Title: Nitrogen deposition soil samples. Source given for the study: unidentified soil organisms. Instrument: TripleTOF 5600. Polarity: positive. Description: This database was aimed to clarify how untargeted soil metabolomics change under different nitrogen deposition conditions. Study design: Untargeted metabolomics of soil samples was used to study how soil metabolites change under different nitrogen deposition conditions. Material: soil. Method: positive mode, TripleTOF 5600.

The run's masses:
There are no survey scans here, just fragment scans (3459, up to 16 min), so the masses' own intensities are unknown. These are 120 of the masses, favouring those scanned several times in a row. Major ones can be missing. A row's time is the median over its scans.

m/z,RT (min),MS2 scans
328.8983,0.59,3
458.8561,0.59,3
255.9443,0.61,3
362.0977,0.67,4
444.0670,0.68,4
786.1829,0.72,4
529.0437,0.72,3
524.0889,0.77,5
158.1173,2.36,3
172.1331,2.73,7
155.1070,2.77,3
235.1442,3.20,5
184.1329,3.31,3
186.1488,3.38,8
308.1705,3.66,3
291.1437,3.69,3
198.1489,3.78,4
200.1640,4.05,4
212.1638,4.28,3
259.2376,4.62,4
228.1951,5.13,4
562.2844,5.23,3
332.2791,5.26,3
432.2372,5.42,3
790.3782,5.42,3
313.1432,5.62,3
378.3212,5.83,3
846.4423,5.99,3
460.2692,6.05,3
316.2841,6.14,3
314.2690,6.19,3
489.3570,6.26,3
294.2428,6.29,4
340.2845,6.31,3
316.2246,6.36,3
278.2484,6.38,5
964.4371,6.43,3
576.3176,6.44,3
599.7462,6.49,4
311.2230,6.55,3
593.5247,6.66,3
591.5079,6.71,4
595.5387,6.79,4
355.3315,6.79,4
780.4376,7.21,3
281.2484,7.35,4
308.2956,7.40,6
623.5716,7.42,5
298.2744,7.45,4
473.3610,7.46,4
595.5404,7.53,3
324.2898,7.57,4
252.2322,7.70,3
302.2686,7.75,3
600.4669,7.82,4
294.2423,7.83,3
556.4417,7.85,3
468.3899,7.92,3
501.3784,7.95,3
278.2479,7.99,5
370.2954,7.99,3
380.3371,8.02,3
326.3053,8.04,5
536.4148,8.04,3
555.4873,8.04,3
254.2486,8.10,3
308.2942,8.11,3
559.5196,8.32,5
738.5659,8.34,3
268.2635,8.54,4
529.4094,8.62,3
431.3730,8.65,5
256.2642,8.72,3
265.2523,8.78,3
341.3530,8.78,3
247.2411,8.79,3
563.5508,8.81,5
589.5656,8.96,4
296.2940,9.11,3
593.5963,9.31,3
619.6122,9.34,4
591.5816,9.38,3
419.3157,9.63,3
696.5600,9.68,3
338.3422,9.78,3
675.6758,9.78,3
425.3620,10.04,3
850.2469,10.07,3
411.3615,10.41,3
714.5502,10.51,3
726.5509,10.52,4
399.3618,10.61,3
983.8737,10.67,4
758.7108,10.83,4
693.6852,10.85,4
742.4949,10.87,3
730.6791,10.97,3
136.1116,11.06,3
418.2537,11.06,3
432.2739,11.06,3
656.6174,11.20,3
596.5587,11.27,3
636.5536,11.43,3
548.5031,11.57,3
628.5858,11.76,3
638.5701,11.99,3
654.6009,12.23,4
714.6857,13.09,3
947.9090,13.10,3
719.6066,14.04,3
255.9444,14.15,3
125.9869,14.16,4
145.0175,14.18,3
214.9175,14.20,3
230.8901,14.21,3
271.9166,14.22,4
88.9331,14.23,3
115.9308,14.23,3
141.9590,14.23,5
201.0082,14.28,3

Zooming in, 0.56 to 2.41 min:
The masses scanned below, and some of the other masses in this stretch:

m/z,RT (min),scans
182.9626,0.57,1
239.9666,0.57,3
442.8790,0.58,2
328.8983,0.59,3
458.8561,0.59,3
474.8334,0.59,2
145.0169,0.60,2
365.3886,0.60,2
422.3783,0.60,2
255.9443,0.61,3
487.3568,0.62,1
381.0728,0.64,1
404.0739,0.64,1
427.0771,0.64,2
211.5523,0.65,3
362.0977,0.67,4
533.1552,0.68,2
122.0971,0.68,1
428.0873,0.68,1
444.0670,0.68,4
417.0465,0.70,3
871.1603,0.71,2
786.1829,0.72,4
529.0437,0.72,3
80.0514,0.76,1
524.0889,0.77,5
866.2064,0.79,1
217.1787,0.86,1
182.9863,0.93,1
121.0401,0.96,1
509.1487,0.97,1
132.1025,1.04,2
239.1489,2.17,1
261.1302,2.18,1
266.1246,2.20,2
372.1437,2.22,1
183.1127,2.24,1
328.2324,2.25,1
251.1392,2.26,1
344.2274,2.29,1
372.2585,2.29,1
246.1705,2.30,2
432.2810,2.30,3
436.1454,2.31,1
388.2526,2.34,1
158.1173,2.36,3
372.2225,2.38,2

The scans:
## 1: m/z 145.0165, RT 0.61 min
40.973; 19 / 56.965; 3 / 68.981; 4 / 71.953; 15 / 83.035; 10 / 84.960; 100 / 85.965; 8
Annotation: Reads as inorganic or metal-containing ion.

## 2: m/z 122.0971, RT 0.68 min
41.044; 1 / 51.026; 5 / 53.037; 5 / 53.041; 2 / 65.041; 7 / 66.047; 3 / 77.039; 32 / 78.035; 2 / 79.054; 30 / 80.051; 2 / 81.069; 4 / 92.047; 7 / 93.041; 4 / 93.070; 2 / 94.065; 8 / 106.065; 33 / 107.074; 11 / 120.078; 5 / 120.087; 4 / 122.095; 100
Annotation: C8H11N, [M+H]+: 2,4-Dimethylaniline or an isomer (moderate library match). Cc1ccc(N)c(C)c1 The isomer N-methylbenzylamine (CNCc1ccccc1) fits about as well. (Benzene and substituted derivatives).
Fragment ions: 77.039 C6H5+; 79.054 C6H7+; 106.065 C7H8N+; 107.074 C7H9N+•

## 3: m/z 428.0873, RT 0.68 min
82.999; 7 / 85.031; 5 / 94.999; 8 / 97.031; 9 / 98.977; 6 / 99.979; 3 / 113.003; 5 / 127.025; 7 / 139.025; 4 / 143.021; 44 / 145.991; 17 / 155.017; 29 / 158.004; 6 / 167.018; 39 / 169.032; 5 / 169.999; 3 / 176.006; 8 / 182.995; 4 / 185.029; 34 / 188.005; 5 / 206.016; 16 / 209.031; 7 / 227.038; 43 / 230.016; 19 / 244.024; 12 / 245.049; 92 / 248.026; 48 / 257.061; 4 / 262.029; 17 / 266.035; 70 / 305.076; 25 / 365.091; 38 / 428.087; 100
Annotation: Losses from the precursor: C6H10O5 to 266.035, C6H12O6 to 248.026.

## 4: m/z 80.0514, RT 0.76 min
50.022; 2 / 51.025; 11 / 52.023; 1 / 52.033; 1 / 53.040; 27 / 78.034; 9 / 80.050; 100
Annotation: The ion is C5H6N+.

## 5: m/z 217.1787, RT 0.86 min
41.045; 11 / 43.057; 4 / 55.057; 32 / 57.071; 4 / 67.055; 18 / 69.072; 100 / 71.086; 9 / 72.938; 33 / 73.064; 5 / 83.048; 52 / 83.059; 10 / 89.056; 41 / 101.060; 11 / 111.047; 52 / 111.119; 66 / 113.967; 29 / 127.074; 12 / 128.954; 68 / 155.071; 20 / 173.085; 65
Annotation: Tentative composition C12H25O3+. This ion alone may not settle the call. Some main peaks are unassigned, so the spectrum may be mixed.

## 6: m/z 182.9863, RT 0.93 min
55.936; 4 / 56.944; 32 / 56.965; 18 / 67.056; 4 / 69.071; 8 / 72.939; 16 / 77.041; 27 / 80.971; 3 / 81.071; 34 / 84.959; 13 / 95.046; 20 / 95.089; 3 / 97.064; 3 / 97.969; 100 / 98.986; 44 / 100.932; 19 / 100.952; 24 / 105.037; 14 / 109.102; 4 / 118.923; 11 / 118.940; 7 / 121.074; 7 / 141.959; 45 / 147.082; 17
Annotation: Unknown.

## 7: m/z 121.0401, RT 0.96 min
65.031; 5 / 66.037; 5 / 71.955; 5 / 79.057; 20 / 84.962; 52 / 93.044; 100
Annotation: Tentative composition C6H5N2O+. This ion alone may not settle the call.
Fragment ions: 93.044 C5H5N2+

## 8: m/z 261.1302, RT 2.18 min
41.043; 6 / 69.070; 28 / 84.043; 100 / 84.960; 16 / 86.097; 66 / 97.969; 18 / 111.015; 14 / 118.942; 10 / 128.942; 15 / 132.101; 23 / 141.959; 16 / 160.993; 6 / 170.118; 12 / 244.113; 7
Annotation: Low-mass fragments fit 69.070 C5H9+.

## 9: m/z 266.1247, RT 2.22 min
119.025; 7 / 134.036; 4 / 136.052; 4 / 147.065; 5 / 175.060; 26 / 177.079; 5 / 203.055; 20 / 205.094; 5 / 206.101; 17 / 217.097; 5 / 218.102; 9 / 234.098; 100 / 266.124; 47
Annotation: Ion C11H16N5O3+, likely [M+H]+ of C11H15N5O3; structure open.
Fragment ions: 134.036 C6H4N3O+; 136.052 C6H6N3O+; 234.098 C10H12N5O2+; 266.124 precursor

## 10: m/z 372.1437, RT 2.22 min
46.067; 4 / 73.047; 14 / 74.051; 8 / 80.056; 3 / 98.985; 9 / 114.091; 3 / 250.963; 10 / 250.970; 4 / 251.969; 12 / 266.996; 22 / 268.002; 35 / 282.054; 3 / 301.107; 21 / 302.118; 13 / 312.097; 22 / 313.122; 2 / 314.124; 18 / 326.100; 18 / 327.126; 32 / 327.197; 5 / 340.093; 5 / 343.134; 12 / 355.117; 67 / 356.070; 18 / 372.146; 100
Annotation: Losses from the precursor: NH3 to 355.117. Low-mass fragments fit 46.067 C2H8N+.

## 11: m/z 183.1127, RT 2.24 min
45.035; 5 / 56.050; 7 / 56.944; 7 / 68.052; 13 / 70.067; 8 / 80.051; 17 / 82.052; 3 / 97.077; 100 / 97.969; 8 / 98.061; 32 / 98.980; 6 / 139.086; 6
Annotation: The ion is C9H15N2O2+.
Fragment ions: 45.035 C2H5O+; 56.050 C3H6N+; 97.077 C5H9N2+; 98.061 C5H8NO+; 139.086 C7H11N2O+

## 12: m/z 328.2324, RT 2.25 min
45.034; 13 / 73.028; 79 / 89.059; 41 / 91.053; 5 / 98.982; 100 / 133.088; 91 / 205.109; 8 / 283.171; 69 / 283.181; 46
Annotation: Tentative composition C14H34NO7+. Class: Organooxygen compounds. A better scan would help confirm this.
Fragment ions: 45.034 C2H5O+; 73.028 C3H5O2+; 89.059 C4H9O2+

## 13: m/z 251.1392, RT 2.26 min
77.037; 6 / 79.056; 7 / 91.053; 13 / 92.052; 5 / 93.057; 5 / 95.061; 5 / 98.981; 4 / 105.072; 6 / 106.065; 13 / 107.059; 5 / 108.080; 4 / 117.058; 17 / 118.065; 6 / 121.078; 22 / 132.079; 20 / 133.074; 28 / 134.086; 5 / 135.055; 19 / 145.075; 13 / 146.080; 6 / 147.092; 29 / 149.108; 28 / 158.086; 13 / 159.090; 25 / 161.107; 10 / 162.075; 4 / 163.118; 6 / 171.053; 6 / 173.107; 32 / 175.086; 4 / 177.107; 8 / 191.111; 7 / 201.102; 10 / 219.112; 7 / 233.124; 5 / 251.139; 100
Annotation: Tentative composition C13H19N2O3+.
Fragment ions: 91.053 C7H7+; 93.057 C6H7N+•; 95.061 C5H7N2+; 106.065 C7H8N+; 107.059 C6H7N2+; 108.080 C7H10N+; 117.058 C8H7N+•; 118.065 C8H8N+; 135.055 C7H7N2O+; 145.075 C9H9N2+; 147.092 C9H11N2+; 149.108 C9H13N2+; 161.107 C10H13N2+; 173.107 C11H13N2+; 175.086 C10H11N2O+; 201.102 C12H13N2O+; 219.112 C12H15N2O2+; 251.139 precursor
Chance of each structure for C13H18N2O3 [M+H]+: Hydroxyfungerin B, COC(=O)C=Cc1c(CC=C(C)CO)ncn1C 0.07; Hydroxyfungerin A, COC(=O)C=Cc1ncn(C)c1CC=C(C)CO 0.04; none of these 0.89

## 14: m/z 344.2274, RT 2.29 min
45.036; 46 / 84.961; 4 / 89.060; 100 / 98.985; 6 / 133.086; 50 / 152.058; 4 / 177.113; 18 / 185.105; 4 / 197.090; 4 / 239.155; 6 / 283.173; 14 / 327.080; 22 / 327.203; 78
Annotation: heptaethylene glycol, OCCOCCOCCOCCOCCOCCOCCO; C14H30O8, [M+NH4]+. No standard was run. Class: Organooxygen compounds.
Fragment ions: 89.060 C4H9O2+; 133.086 C6H13O3+; 177.113 C8H17O4+; 327.203 C14H31O8+
Chance of each structure for C14H30O8 [M+NH4]+: heptaethylene glycol, OCCOCCOCCOCCOCCOCCOCCO 0.91; none of these 0.09

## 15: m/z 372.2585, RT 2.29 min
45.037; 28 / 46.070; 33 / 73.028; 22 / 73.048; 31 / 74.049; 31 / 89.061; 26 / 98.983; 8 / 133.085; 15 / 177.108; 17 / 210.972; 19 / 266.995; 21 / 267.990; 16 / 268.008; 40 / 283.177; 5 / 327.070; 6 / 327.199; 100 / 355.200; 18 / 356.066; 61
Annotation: Low-mass fragments fit 89.061 C4H9O2+, 73.028 C3H5O2+. Possible markers: 89.061 (polyethylene glycol unit).

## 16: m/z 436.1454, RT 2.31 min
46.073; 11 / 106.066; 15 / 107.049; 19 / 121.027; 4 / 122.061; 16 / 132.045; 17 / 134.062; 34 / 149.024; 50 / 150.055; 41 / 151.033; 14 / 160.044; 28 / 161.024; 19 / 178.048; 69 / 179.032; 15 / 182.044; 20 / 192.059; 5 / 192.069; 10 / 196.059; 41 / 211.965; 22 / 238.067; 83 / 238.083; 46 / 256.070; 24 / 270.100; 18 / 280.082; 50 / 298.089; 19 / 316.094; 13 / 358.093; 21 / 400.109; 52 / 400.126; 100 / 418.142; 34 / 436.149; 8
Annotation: Ion C17H26NO12+, likely [M+H]+ of C17H25NO12; structure open. A better scan would help confirm this.
Fragment ions: 106.066 C7H8N+; 107.049 C7H7O+; 122.061 C7H8NO+; 132.045 C8H6NO+; 134.062 C8H8NO+; 149.024 C8H5O3+; 150.055 C8H8NO2+; 161.024 C9H5O3+; 238.083 C12H14O5+•; 270.100 C12H16NO6+; 400.126 C17H22NO10+; 436.149 precursor
Chance of each structure for C17H25NO12 [M+H]+: CC(=O)NC1C(O)CC(O)(C(=O)O)OC1C(OC(C)=O)C(COC(C)=O)OC(C)=O 0.42; CC(=O)NC1C(OC(C)=O)CC(O)(C(=O)O)OC1C(OC(C)=O)C(O)COC(C)=O 0.20; CC(=O)NC1C(OC(C)=O)CC(O)(C(=O)O)OC1C(O)C(COC(C)=O)OC(C)=O 0.05; none of these 0.33

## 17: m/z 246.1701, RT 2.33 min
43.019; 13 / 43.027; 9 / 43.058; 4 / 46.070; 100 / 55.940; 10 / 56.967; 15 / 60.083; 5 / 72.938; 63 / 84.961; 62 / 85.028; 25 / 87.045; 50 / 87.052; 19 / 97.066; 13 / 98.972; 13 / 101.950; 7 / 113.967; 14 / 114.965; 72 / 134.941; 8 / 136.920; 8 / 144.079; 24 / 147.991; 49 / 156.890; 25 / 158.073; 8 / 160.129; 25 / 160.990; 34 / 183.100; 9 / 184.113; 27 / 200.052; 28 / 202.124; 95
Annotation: Tentative composition C12H24NO4+. A better scan would help confirm this. Some main peaks are unassigned, so the spectrum may be mixed.

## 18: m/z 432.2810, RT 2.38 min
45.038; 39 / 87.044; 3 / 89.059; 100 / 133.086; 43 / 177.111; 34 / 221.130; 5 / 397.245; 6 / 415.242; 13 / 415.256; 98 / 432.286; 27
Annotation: [M+NH4]+ of C18H38O10, probably Nonaethylene glycol, OCCOCCOCCOCCOCCOCCOCCOCCOCCO.
Fragment ions: 89.059 C4H9O2+; 133.086 C6H13O3+; 177.111 C8H17O4+; 397.245 C18H37O9+; 415.256 C18H39O10+; 432.286 precursor
Chance of each structure for C18H38O10 [M+NH4]+: Nonaethylene glycol, OCCOCCOCCOCCOCCOCCOCCOCCOCCO 0.78; none of these 0.22

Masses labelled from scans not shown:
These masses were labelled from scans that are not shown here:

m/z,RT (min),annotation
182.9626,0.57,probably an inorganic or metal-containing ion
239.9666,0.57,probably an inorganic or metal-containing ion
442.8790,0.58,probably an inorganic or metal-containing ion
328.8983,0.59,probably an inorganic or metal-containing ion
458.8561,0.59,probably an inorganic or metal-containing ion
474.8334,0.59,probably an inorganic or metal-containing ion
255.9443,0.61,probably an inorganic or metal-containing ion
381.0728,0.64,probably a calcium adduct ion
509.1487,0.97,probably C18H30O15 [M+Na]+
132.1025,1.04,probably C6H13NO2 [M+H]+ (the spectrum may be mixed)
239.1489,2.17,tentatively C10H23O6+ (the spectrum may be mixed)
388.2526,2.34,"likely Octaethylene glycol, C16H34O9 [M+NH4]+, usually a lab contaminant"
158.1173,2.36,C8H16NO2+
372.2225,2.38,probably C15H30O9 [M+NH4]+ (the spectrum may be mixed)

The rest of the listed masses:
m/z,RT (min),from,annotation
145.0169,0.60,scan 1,probably an inorganic or metal-containing ion
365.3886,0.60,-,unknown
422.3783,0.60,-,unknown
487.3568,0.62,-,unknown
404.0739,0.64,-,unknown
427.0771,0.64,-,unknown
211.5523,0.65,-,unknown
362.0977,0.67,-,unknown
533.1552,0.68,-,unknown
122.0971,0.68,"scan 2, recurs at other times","tentatively 2,4-Dimethylaniline or an isomer, C8H11N [M+H]+ (perhaps background, or a peak's tail)"
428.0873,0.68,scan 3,unknown
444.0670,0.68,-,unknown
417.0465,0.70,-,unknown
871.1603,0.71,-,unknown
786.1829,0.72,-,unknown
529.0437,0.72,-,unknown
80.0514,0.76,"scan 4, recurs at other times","probably C5H6N+ (perhaps background, or a peak's tail)"
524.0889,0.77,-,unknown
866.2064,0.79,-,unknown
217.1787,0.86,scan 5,tentatively C12H25O3+ (the spectrum may be mixed)
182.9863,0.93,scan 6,unknown
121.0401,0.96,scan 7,tentatively C6H5N2O+
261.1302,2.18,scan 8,unknown
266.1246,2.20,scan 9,probably C11H15N5O3 [M+H]+
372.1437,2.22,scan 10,unknown
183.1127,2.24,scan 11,C9H15N2O2+
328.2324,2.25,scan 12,tentatively C14H34NO7+
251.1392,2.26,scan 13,tentatively C13H19N2O3+
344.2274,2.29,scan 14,"heptaethylene glycol, C14H30O8 [M+NH4]+, usually a lab contaminant"
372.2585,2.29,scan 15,unknown
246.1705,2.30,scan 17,tentatively C12H24NO4+ (the spectrum may be mixed)
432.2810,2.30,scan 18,"likely Nonaethylene glycol, C18H38O10 [M+NH4]+, usually a lab contaminant"
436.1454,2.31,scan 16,probably C17H25NO12 [M+H]+